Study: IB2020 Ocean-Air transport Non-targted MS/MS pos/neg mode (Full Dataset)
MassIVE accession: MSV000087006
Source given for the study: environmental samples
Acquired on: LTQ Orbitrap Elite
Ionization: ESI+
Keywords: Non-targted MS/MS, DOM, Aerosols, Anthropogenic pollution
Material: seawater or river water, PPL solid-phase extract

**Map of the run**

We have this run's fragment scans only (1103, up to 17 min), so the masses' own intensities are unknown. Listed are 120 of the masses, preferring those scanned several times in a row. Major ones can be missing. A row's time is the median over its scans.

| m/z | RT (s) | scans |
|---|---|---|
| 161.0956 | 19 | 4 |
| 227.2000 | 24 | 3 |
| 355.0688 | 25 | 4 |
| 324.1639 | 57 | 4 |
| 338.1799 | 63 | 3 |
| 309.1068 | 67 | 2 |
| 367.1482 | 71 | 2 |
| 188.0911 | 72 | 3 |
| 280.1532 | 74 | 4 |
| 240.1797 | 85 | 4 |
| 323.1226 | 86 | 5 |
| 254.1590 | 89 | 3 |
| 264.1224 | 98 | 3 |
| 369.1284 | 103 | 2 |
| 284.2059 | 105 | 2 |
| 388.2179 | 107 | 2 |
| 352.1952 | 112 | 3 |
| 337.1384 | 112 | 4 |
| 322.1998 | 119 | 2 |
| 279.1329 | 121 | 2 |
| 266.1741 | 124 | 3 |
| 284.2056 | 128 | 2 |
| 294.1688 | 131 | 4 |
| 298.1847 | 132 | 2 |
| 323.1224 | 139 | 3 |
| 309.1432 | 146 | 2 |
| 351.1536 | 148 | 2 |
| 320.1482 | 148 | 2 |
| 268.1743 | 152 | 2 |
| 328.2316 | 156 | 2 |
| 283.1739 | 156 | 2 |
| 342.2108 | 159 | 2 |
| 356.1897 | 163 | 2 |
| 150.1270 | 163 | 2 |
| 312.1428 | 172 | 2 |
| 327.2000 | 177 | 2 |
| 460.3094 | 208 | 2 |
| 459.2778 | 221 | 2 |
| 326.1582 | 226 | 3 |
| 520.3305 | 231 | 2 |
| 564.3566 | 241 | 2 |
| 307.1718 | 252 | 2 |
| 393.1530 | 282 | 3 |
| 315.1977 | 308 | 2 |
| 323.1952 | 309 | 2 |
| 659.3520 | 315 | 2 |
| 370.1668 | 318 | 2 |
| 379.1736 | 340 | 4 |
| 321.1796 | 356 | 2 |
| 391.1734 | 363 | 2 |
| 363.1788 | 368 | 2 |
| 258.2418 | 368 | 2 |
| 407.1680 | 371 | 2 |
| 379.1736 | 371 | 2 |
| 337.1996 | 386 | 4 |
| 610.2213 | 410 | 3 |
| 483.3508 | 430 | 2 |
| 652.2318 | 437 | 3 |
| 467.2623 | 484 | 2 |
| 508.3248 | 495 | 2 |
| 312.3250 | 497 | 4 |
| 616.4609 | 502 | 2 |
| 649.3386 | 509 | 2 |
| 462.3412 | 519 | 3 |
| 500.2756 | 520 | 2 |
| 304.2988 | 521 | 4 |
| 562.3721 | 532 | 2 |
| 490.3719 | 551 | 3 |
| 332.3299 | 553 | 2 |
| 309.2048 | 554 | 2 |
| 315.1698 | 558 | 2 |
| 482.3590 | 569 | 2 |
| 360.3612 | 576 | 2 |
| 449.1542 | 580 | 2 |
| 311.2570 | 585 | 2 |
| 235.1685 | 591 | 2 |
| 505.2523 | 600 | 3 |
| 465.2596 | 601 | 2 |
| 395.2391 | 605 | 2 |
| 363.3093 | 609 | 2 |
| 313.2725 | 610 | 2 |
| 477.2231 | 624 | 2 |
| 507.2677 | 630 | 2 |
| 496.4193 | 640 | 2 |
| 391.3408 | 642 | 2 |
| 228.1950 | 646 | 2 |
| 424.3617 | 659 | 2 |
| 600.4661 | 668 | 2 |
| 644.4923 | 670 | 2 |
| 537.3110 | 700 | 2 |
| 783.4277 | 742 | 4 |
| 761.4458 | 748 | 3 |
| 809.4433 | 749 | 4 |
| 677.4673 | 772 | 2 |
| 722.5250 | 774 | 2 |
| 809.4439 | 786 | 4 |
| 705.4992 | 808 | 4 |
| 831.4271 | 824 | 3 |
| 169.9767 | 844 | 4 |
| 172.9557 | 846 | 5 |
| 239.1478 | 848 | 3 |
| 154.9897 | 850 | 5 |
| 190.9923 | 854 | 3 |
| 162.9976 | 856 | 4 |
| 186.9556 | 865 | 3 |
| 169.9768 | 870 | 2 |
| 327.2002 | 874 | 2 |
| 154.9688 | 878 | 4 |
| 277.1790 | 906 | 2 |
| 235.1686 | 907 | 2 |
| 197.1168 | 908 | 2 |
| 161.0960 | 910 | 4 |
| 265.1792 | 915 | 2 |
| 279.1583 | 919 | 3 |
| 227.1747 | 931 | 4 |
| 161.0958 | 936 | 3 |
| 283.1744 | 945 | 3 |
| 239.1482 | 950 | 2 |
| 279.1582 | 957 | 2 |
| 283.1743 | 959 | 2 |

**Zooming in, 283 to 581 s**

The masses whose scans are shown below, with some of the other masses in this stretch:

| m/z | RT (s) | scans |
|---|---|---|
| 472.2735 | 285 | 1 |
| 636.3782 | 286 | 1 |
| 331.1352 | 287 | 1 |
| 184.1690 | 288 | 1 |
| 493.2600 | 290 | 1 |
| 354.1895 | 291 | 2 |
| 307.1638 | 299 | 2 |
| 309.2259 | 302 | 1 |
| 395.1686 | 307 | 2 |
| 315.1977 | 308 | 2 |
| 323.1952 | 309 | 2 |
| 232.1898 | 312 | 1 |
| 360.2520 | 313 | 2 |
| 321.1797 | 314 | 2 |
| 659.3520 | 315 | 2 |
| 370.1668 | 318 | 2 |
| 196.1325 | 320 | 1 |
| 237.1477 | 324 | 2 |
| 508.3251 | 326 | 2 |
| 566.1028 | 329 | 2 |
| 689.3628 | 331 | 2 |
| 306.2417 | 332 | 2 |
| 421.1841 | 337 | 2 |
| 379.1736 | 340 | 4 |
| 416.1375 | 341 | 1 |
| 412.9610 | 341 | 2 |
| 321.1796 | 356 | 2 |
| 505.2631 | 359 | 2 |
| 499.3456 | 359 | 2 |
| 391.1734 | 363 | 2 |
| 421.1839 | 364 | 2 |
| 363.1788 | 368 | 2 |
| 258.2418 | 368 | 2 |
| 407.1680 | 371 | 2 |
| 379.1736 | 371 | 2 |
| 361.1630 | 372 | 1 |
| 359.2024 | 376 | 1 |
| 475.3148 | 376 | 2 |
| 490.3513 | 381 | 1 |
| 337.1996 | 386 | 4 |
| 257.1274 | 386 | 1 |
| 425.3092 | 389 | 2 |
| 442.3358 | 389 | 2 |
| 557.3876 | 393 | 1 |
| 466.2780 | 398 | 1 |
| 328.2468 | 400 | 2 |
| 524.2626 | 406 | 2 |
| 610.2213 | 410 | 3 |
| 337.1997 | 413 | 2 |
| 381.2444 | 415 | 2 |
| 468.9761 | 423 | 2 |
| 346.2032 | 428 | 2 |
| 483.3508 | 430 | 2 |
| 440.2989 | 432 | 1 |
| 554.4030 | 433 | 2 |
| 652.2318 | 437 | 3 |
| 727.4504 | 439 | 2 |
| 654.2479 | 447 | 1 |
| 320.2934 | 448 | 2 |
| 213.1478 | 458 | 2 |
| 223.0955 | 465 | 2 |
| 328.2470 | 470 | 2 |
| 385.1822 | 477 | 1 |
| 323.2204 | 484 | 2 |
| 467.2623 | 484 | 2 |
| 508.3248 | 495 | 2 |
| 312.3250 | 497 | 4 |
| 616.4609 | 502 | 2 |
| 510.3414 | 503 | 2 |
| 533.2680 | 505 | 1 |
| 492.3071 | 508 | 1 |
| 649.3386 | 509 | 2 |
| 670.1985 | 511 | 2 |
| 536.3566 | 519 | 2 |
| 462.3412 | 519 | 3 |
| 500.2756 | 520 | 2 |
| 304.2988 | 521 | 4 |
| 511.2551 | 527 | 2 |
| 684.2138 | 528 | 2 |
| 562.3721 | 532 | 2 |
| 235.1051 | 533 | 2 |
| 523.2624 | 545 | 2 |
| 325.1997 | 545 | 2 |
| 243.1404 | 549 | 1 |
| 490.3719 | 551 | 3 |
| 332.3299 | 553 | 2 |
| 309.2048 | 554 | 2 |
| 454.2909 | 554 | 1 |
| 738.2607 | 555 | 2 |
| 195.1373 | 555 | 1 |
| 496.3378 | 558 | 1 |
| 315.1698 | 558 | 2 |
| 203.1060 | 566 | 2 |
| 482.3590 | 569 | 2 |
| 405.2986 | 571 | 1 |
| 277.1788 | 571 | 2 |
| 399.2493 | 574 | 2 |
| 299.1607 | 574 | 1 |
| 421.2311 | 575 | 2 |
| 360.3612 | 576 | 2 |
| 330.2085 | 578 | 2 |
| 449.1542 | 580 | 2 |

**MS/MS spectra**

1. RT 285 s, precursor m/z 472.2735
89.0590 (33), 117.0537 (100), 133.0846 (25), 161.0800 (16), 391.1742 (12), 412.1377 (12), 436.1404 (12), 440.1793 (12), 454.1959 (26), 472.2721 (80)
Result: Likely formula C20H38O11 ([M+NH4]+, ion C20H42NO11+). This scan alone may not settle the call.
Structure candidates for C20H38O11 [M+NH4]+, most likely first: CCOC(=O)CCOCCOCCOCCOCCOCCOCCOCC(=O)OC, p=0.11; COC(=O)COCCOCCOCCOCCOCCOCCOCCOCC(C)=O (in silico), p=0.04; COC(=O)CCCOCCOCCOCCOCCOCCOCCOCC(=O)OC (in silico), p=0.03; something else, p=0.82
Fragment ions: 472.2721 = C20H42NO11+ precursor; 161.0800 = C7H13O4+; 133.0846 = C6H13O3+; 117.0537 = C5H9O3+; 89.0590 = C4H9O2+

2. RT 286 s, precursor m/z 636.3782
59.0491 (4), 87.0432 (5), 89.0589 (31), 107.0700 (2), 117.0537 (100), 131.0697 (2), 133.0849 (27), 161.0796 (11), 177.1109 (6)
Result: Likely COC(=O)COCCOCCOCCOCCOCCOCCOCCOCCOCCOCCOCCOCCO (C27H54O15, [M+NH4]+). Class: Carboxylic acids and derivatives.
Structure candidates for C27H54O15 [M+NH4]+, most likely first: COC(=O)COCCOCCOCCOCCOCCOCCOCCOCCOCCOCCOCCOCCO, p=0.74; O=C(O)CCOCCOCCOCCOCCOCCOCCOCCOCCOCCOCCOCCOCCO, p=0.06; something else, p=0.20
Fragment ions: 177.1109 = C8H17O4+ (*CCOCCOCCOCCO); 161.0796 = C7H13O4+; 133.0849 = C6H13O3+ (*CCOCCOCCO); 117.0537 = C5H9O3+; 89.0589 = C4H9O2+ (*CCOCCO); 87.0432 = C4H7O2+; 59.0491 = C3H7O+

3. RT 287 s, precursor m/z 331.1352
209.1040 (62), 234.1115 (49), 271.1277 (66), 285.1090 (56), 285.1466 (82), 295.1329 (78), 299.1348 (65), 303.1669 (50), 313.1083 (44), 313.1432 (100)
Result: Likely calcium adduct ion: CaC13H27N2O3S+.

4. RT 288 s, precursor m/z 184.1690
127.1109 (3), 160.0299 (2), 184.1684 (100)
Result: The ion is C11H22NO+.
Structure candidates, most likely first: N-(2-hydroxypropyl)octanamide, CCCCCCCC(=O)NCC(C)O as [M+H-H2O]+, p=0.05; N-cyclopropyloctanamide, CCCCCCCC(=O)NC1CC1 as [M+H]+, p=0.04; N-(3-hydroxypropyl)octanamide, CCCCCCCC(=O)NCCCO as [M+H-H2O]+ (in silico), p=0.03; something else, p=0.88
Fragment ions: 184.1684 = C11H22NO+ precursor; 127.1109 = C8H15O+ loss of C3H7N

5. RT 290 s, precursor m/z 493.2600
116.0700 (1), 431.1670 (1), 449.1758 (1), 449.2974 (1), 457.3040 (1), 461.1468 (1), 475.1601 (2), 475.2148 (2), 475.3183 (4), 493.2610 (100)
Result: Tentative composition C21H42NaO11+. This ion alone may not settle the call.

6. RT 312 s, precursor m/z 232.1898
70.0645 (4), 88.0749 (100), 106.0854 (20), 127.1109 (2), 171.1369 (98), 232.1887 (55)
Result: Likely formula C12H25NO3 ([M+H]+, ion C12H26NO3+). Class: Fatty Acyls.
Structure candidates for C12H25NO3 [M+H]+, most likely first: N,N-bis(2-hydroxyethyl)octanamide, CCCCCCCC(=O)N(CCO)CCO, p=0.41; 2-(2-hydroxyethylamino)ethyl octanoate, CCCCCCCC(=O)OCCNCCO, p=0.20; something else, p=0.39
Fragment ions: 232.1887 = C12H26NO3+ precursor; 171.1369 = C10H19O2+ loss of C2H7NO; 106.0854 = C4H12NO2+; 88.0749 = C4H10NO+

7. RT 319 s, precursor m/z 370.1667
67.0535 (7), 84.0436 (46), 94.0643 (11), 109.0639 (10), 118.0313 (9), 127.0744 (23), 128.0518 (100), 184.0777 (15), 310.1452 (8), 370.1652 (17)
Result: Likely formula C18H27NO5S ([M+H]+, ion C18H28NO5S+).
Fragment ions: 370.1652 = C18H28NO5S+ precursor; 310.1452 = C16H24NO3S+ loss of C2H4O2; 184.0777 = C9H14NOS+; 128.0518 = C6H10NS+; 127.0744 = C7H11O2+; 118.0313 = C4H8NOS+; 109.0639 = C7H9O+; 94.0643 = C6H8N+; 84.0436 = C4H6NO+; 67.0535 = C5H7+

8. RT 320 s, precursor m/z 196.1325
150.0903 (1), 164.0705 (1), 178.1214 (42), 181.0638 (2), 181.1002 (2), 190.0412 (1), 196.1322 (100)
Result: The ion is C11H18NO2+. This scan alone may not settle the call.
Fragment ions: 196.1322 = C11H18NO2+ precursor; 178.1214 = C11H16NO+ loss of H2O

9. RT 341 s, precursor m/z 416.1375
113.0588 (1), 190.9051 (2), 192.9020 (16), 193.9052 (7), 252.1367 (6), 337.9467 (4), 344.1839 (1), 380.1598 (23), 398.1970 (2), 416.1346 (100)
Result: Mass differences fit HCl to 380.1598. Small ions: 113.0588 C6H9O2+.

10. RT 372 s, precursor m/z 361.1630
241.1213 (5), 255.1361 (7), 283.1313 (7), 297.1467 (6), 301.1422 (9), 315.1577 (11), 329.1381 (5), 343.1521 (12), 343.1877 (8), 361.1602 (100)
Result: The ion is C20H25O6+.
Fragment ions: 361.1602 = C20H25O6+ precursor; 343.1521 = C20H23O5+ loss of H2O; 315.1577 = C19H23O4+ loss of CH2O2; 301.1422 = C18H21O4+ loss of C2H4O2; 297.1467 = C19H21O3+ loss of CH2O2 + H2O; 283.1313 = C18H19O3+ loss of C2H6O3; 255.1361 = C17H19O2+; 241.1213 = C16H17O2+

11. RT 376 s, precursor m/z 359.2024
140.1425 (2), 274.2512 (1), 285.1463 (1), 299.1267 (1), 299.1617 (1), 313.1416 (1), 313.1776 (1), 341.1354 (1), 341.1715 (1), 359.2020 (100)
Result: The ion is C14H27N6O5+. This scan alone may not settle the call.

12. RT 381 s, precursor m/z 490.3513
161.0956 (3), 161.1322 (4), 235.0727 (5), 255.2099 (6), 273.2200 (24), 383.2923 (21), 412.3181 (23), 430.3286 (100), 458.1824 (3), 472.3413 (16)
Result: Likely formula C29H47NO5 ([M+H]+, ion C29H48NO5+). Class: Steroids and steroid derivatives.
Structure candidates for C29H47NO5 [M+H]+, most likely first: CC(=O)OC1CC(CO)CNC12OC1CC3C4CCC5CC(O)CCC5(C)C4CCC3(C)C1C2C (in silico), p=0.17; something else, p=0.83
Fragment ions: 430.3286 = C27H44NO3+ loss of C2H4O2; 412.3181 = C27H42NO2+ loss of C2H6O3; 383.2923 = C26H39O2+; 273.2200 = C19H29O+; 235.0727 = C16H11O2+

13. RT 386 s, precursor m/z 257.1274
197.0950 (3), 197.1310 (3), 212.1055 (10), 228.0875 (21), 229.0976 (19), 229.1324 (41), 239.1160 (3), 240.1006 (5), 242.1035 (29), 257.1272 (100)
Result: The ion is C15H17N2O2+.
Fragment ions: 257.1272 = C15H17N2O2+ precursor; 242.1035 = C14H14N2O2+•; 240.1006 = C15H14NO2+ loss of NH3; 239.1160 = C15H15N2O+ loss of H2O; 229.1324 = C14H17N2O+ loss of CO; 228.0875 = C13H12N2O2+•; 212.1055 = C14H14NO+ loss of CH3NO; 197.0950 = C14H13O+ loss of CH4N2O

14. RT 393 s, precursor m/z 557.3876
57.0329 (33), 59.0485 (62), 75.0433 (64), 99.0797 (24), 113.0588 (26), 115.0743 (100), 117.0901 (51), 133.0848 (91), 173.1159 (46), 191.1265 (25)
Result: Likely formula C27H56O11 ([M+H]+, ion C27H57O11+).
Fragment ions: 191.1265 = C9H19O4+; 173.1159 = C9H17O3+; 133.0848 = C6H13O3+; 117.0901 = C6H13O2+; 115.0743 = C6H11O2+; 113.0588 = C6H9O2+; 99.0797 = C6H11O+; 75.0433 = C3H7O2+; 59.0485 = C3H7O+; 57.0329 = C3H5O+

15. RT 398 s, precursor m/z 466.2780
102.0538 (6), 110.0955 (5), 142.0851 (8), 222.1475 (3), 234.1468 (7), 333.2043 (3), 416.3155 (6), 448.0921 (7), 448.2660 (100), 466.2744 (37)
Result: Tentative composition C25H40NO7+.
Fragment ions: 466.2744 = C25H40NO7+ precursor; 448.2660 = C25H38NO6+ loss of H2O; 234.1468 = C14H20NO2+; 142.0851 = C7H12NO2+; 110.0955 = C7H12N+; 102.0538 = C4H8NO2+

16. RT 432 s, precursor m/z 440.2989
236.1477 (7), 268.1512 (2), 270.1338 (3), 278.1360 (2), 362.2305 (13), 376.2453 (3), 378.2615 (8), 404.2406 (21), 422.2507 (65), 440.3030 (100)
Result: Lipid: LDGTS 14:3 (C24H41NO6, [M+H]+).
Fragment ions: 378.2615 = C22H36NO4+ loss of C2H6O2; 376.2453 = C22H34NO4+; 362.2305 = C21H32NO4+; 236.1477 = C10H22NO5+

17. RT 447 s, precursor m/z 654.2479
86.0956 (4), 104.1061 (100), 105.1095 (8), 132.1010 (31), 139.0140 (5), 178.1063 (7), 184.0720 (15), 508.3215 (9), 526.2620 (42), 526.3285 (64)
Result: Small ions: 132.1010 C6H14NO2+, 104.1061 C5H14NO+.

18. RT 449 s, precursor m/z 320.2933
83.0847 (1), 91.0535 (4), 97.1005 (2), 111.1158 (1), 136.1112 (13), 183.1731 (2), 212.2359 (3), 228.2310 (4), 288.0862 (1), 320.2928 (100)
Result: The ion is C21H38NO+. Class: Benzene and substituted derivatives.
Fragment ions: 320.2928 = C21H38NO+ precursor; 228.2310 = C14H30NO+ loss of C7H8; 212.2359 = C14H30N+; 183.1731 = C12H23O+; 136.1112 = C9H14N+; 111.1158 = C8H15+; 97.1005 = C7H13+; 91.0535 = C7H7+; 83.0847 = C6H11+

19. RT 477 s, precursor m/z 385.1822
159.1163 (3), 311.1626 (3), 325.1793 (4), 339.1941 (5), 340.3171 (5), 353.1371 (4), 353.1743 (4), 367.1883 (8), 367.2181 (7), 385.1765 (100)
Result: Not annotated.

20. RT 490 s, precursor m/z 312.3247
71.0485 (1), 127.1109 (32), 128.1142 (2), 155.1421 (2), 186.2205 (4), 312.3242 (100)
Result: The ion is C20H42NO+.
Fragment ions: 312.3242 = C20H42NO+ precursor; 186.2205 = C12H28N+; 155.1421 = C10H19O+; 127.1109 = C8H15O+

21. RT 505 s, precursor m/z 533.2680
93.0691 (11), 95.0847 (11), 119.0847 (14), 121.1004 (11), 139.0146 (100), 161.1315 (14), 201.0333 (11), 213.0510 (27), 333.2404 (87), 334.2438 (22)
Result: Tentative formulas, best first: C26H46O7PS+ 0.09. Small ions: 161.1315 C12H17+, 121.1004 C9H13+, 119.0847 C9H11+, 95.0847 C7H11+, 93.0691 C7H9+.

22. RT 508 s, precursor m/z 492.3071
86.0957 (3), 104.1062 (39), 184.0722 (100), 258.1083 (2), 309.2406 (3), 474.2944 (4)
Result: Fragments are those of a lysophosphatidylcholine. Mass fits LPC 16:2, C24H46NO7P, as [M+H]+.
Fragment ions: 184.0722 = C5H15NO4P+; 104.1062 = C5H14NO+

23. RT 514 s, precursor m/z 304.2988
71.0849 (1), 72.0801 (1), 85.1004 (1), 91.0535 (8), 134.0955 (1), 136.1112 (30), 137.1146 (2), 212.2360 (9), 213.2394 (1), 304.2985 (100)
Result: The ion is C21H38N+. Class: Benzene and substituted derivatives.
Fragment ions: 304.2985 = C21H38N+ precursor; 212.2360 = C14H30N+ loss of C7H8; 136.1112 = C9H14N+; 91.0535 = C7H7+

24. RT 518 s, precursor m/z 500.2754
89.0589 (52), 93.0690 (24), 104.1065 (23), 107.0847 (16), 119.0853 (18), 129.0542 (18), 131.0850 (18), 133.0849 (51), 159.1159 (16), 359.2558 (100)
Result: lysophosphatidylethanolamine; LPE 20:5; C25H42NO7P; [M+H]+.
Fragment ions: 359.2558 = C23H35O3+; 159.1159 = C12H15+; 131.0850 = C10H11+; 129.0542 = C6H9O3+; 119.0853 = C9H11+; 107.0847 = C8H11+; 93.0690 = C7H9+

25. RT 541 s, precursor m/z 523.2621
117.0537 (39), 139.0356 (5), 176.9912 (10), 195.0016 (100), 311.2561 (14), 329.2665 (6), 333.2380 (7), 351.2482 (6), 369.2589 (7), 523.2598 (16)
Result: Likely formula C22H45O10P ([M+Na]+, ion C22H45NaO10P+). Class: Glycerophospholipids.
Fragment ions: 523.2598 = C22H45NaO10P+ precursor; 369.2589 = C19H38NaO5+; 351.2482 = C19H36NaO4+; 329.2665 = C19H37O4+; 311.2561 = C19H35O3+; 195.0016 = C3H9NaO6P+; 176.9912 = C3H7NaO5P+; 139.0356 = C5H8NaO3+; 117.0537 = C5H9O3+

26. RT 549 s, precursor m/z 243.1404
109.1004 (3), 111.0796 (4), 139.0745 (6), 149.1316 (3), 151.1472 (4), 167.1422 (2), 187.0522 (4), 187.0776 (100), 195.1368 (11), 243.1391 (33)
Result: Tentative composition C13H23O2S+.
Fragment ions: 243.1391 = C13H23O2S+ precursor; 195.1368 = C12H19O2+ loss of CH4S; 187.0776 = C9H15O2S+ loss of C4H8; 151.1472 = C11H19+ loss of C2H4O2S; 139.0745 = C8H11O2+; 111.0796 = C7H11O+

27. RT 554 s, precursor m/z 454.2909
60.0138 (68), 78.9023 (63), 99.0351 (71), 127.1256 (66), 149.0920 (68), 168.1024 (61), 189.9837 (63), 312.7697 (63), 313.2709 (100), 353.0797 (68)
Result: Lipid: LPE 16:0 (C21H44NO7P, [M+H]+). Branching and the place of the chain on the backbone are not determined.
Fragment ions: 313.2709 = C19H37O3+

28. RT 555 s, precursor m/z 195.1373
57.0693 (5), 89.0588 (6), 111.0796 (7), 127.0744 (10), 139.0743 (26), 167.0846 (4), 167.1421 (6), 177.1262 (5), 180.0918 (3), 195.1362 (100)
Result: The ion is C12H19O2+.
Fragment ions: 195.1362 = C12H19O2+ precursor; 177.1262 = C12H17O+ loss of H2O; 167.1421 = C11H19O+ loss of CO; 139.0743 = C8H11O2+ loss of C4H8; 127.0744 = C7H11O2+ loss of C5H8; 111.0796 = C7H11O+ loss of C5H8O; 57.0693 = C4H9+

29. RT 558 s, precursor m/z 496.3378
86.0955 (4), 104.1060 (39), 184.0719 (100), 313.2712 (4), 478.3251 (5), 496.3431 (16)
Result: [M+H]+ of LPC 16:0, C24H50NO7P (rule-based lipid annotation).
Fragment ions: 478.3251 = C24H49NO6P+ loss of H2O; 184.0719 = C5H15NO4P+; 104.1060 = C5H14NO+

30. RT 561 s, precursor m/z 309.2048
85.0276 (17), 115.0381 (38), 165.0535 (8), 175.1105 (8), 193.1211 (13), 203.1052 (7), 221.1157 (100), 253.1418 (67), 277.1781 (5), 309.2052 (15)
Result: The ion is C18H29O4+.
Fragment ions: 309.2052 = C18H29O4+ precursor; 277.1781 = C17H25O3+ loss of CH4O; 253.1418 = C14H21O4+ loss of C4H8; 221.1157 = C13H17O3+ loss of C5H12O; 193.1211 = C12H17O2+; 175.1105 = C12H15O+; 165.0535 = C9H9O3+; 115.0381 = C5H7O3+; 85.0276 = C4H5O2+

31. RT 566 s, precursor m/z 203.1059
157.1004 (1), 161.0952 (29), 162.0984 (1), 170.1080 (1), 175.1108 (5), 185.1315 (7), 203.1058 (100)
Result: The ion is C13H15O2+.
Fragment ions: 203.1058 = C13H15O2+ precursor; 175.1108 = C12H15O+ loss of CO; 161.0952 = C11H13O+ loss of C2H2O

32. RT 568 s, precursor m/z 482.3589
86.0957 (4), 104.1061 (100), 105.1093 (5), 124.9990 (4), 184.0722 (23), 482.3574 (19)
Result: C24H52NO6P, seen as [M+H]+: LPC O-16:0. Compound class: ether lysophosphatidylcholine.
Fragment ions: 482.3574 = C24H53NO6P+ precursor; 184.0722 = C5H15NO4P+; 124.9990 = C2H6O4P+; 104.1061 = C5H14NO+; 86.0957 = C5H12N+

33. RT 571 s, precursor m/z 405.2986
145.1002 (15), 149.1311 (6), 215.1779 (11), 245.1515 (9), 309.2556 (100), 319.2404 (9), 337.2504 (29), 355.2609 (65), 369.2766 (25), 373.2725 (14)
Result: [M+H]+ of methyl (3alpha)-3-hydroxy-12-oxocholan-24-oate (C25H40O4); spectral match. COC(=O)CCC(C)C1CCC2C3CCC4CC(O)CCC4(C)C3CC(=O)C12C.
Fragment ions: 369.2766 = C25H37O2+ loss of 2 H2O; 355.2609 = C24H35O2+; 337.2504 = C24H33O+; 319.2404 = C24H31+; 309.2556 = C23H33+; 245.1515 = C16H21O2+; 215.1779 = C16H23+; 149.1311 = C11H17+; 145.1002 = C11H13+

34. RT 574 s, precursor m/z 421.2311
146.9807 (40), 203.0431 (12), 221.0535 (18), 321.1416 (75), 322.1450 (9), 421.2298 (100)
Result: Likely formula C18H39O7P ([M+Na]+, ion C18H39NaO7P+). Class: Organic phosphoric acids and derivatives.
Structure candidates for C18H39O7P [M+Na]+, most likely first: Tri(butoxyethyl)phosphate, CCCCOCCOP(=O)(OCCOCCCC)OCCOCCCC, p=0.17; something else, p=0.83
Fragment ions: 421.2298 = C18H39NaO7P+ precursor; 321.1416 = C12H27NaO6P+; 221.0535 = C6H15NaO5P+; 203.0431 = C6H13NaO4P+; 146.9807 = C2H5NaO4P+

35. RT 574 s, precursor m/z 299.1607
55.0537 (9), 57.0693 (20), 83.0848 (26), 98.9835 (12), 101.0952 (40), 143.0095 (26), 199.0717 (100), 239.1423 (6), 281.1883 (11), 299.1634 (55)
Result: Tentative: Bis(2-butoxyethyl) hydrogen phosphate (C12H27O6P, [M+H]+), CCCCOCCOP(=O)(O)OCCOCCCC, or a close isomer.
Fragment ions: 199.0717 = C6H16O5P+; 143.0095 = C2H8O5P+; 101.0952 = C6H13O+; 98.9835 = H4O4P+; 83.0848 = C6H11+; 57.0693 = C4H9+; 55.0537 = C4H7+

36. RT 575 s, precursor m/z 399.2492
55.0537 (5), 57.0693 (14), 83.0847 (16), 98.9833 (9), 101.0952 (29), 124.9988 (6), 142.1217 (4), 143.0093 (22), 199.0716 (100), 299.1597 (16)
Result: Appears at about the same time as scan 34, and together they fit one molecule, C18H39O7P, as [M+Na]+ there and [M+H]+ here. [M+H]+, C18H39O7P, CCCCOCCOP(=O)(OCCOCCCC)OCCOCCCC, Tri(butoxyethyl)phosphate [level 2]. Class: Organic acids and derivatives > Organic phosphoric acids and derivatives.
Fragment ions: 299.1597 = C12H28O6P+; 199.0716 = C6H16O5P+; 143.0093 = C2H8O5P+; 124.9988 = C2H6O4P+; 101.0952 = C6H13O+; 98.9833 = H4O4P+; 83.0847 = C6H11+; 57.0693 = C4H9+

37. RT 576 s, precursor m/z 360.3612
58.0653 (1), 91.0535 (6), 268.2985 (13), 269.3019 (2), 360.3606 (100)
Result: Cetalkonium, CCCCCCCCCCCCCCCC[N+](C)(C)Cc1ccccc1 or a close isomer (C25H46N, [M]+). Class: Benzene and substituted derivatives.
Fragment ions: 360.3606 = C25H46N+ precursor; 268.2985 = C18H38N+ loss of C7H8; 91.0535 = C7H7+; 58.0653 = C3H8N+

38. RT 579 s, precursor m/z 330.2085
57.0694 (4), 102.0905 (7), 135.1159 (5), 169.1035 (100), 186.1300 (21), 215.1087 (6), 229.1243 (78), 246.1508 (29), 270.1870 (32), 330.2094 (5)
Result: Likely formula C17H31NO3S ([M+H]+, ion C17H32NO3S+). Class: Carboxylic acids and derivatives.
Fragment ions: 330.2094 = C17H32NO3S+ precursor; 270.1870 = C15H28NOS+ loss of C2H4O2; 246.1508 = C12H24NO2S+ loss of C5H8O; 229.1243 = C12H21O2S+; 215.1087 = C11H19O2S+; 186.1300 = C10H20NS+; 169.1035 = C10H17S+; 135.1159 = C10H15+; 102.0905 = C5H12NO+; 57.0694 = C4H9+

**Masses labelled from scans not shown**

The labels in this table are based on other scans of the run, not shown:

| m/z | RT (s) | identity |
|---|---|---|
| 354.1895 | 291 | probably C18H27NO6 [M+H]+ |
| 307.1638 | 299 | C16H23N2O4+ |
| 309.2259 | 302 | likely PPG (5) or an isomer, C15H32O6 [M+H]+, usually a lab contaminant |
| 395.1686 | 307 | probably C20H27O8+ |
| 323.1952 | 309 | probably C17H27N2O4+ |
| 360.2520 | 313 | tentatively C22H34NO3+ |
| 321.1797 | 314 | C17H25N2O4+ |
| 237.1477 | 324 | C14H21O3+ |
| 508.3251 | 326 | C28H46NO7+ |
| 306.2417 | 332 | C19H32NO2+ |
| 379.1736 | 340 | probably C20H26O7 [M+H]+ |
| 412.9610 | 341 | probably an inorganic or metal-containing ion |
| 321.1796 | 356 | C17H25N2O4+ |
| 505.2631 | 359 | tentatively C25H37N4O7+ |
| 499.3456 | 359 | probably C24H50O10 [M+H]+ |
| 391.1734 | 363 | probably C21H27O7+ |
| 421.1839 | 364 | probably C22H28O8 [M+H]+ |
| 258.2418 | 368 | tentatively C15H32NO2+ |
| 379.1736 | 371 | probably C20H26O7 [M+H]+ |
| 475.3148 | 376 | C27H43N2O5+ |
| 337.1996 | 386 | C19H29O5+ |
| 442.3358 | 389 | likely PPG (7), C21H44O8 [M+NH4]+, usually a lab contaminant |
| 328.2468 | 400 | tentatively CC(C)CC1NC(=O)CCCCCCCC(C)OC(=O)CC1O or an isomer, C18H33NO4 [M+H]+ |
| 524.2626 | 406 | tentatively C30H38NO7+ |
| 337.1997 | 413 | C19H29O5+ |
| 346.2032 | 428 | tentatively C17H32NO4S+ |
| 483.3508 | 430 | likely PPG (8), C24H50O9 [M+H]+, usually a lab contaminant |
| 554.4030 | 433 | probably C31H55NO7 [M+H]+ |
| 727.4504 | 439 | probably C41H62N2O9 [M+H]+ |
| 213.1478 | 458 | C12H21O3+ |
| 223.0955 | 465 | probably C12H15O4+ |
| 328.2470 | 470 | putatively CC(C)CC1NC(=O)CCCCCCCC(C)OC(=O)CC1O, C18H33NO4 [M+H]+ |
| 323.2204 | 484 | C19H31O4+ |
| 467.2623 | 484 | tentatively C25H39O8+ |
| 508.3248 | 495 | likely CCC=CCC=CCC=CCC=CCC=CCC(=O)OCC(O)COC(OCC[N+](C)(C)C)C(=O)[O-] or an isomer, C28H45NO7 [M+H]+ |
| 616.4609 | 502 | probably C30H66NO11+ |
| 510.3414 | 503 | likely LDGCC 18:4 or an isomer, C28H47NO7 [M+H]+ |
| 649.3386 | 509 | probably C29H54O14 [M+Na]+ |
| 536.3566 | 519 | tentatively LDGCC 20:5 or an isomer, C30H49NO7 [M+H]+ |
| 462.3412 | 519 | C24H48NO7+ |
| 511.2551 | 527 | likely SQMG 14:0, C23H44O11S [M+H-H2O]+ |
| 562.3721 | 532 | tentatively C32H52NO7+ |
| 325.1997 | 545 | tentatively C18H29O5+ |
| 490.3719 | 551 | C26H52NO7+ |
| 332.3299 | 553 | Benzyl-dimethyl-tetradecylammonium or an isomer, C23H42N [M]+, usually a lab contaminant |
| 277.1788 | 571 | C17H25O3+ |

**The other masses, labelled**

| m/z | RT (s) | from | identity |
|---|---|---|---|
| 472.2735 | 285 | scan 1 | probably C20H38O11 [M+NH4]+ |
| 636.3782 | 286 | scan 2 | likely COC(=O)COCCOCCOCCOCCOCCOCCOCCOCCOCCOCCOCCOCCO, C27H54O15 [M+NH4]+, usually a lab contaminant |
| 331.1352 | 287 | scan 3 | probably a calcium adduct ion |
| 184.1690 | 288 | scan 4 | C11H22NO+ |
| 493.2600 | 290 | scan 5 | tentatively C21H42NaO11+ |
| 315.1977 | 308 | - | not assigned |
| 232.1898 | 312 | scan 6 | probably C12H25NO3 [M+H]+ |
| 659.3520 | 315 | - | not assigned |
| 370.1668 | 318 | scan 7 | probably C18H27NO5S [M+H]+ |
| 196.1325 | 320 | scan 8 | probably C11H18NO2+ |
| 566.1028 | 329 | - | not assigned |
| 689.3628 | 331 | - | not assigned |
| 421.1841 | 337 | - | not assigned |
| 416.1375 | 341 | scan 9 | not assigned |
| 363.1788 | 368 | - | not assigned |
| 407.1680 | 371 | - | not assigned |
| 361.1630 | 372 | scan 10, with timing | probably [M+H-H2O]+ of the molecule that gives 379.1736 (C20H26O7) |
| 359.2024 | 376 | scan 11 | probably C14H27N6O5+ |
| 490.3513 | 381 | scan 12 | probably C29H47NO5 [M+H]+ |
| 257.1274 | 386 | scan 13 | C15H17N2O2+ |
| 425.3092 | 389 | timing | probably [M+H]+ of the molecule that gives 442.3358 (likely PPG (7)), usually a lab contaminant |
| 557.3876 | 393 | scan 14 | probably C27H56O11 [M+H]+ |
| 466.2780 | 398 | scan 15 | tentatively C25H40NO7+ |
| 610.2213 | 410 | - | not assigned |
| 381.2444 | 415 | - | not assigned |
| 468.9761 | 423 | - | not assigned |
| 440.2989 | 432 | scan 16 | LDGTS 14:3, C24H41NO6 [M+H]+ |
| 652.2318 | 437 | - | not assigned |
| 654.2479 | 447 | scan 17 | not assigned |
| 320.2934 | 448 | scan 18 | C21H38NO+ |
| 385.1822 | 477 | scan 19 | not assigned |
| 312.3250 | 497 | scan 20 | C20H42NO+ |
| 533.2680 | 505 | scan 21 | not assigned |
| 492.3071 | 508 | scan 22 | LPC 16:2, C24H46NO7P [M+H]+ |
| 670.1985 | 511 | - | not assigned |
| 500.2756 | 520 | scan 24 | LPE 20:5, C25H42NO7P [M+H]+ |
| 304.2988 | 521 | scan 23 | C21H38N+ |
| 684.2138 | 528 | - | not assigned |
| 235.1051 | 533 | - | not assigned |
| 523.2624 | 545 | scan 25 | probably C22H45O10P [M+Na]+ |
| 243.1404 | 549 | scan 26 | tentatively C13H23O2S+ |
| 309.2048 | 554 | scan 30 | C18H29O4+ |
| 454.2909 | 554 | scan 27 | LPE 16:0, C21H44NO7P [M+H]+ |
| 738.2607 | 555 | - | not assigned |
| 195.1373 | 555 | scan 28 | C12H19O2+ |
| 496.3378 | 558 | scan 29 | LPC 16:0, C24H50NO7P [M+H]+ |
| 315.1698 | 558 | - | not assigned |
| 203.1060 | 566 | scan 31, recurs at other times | C13H15O2+ (perhaps background, or a peak's tail) |
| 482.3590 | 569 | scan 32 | putatively LPC O-16:0, C24H52NO6P [M+H]+ |
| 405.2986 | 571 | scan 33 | putatively methyl (3alpha)-3-hydroxy-12-oxocholan-24-oate, C25H40O4 [M+H]+ |
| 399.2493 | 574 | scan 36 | putatively Tri(butoxyethyl)phosphate, C18H39O7P [M+H]+, usually a lab contaminant |
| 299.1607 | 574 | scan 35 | tentatively Bis(2-butoxyethyl) hydrogen phosphate or an isomer, C12H27O6P [M+H]+, usually a lab contaminant |
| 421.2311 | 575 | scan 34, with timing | probably [M+Na]+ of the molecule that gives 399.2493 (putatively Tri(butoxyethyl)phosphate), usually a lab contaminant |
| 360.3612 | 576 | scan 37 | Cetalkonium or an isomer, C25H46N [M]+, usually a lab contaminant |
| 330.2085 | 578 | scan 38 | probably C17H31NO3S [M+H]+ |
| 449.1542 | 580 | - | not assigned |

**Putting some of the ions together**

- At 371 s, 2 masses probably come from one molecule, C20H26O7: 379.1736 [M+H]+ and 361.1630 [M+H-H2O]+.
- At 389 s, 2 masses probably come from one molecule, likely PPG (7) (C21H44O8), usually a lab contaminant: 442.3358 [M+NH4]+ and 425.3092 [M+H]+.
- At 574 s, 2 masses probably come from one molecule, putatively Tri(butoxyethyl)phosphate (C18H39O7P), usually a lab contaminant: 399.2493 [M+H]+ and 421.2311 [M+Na]+.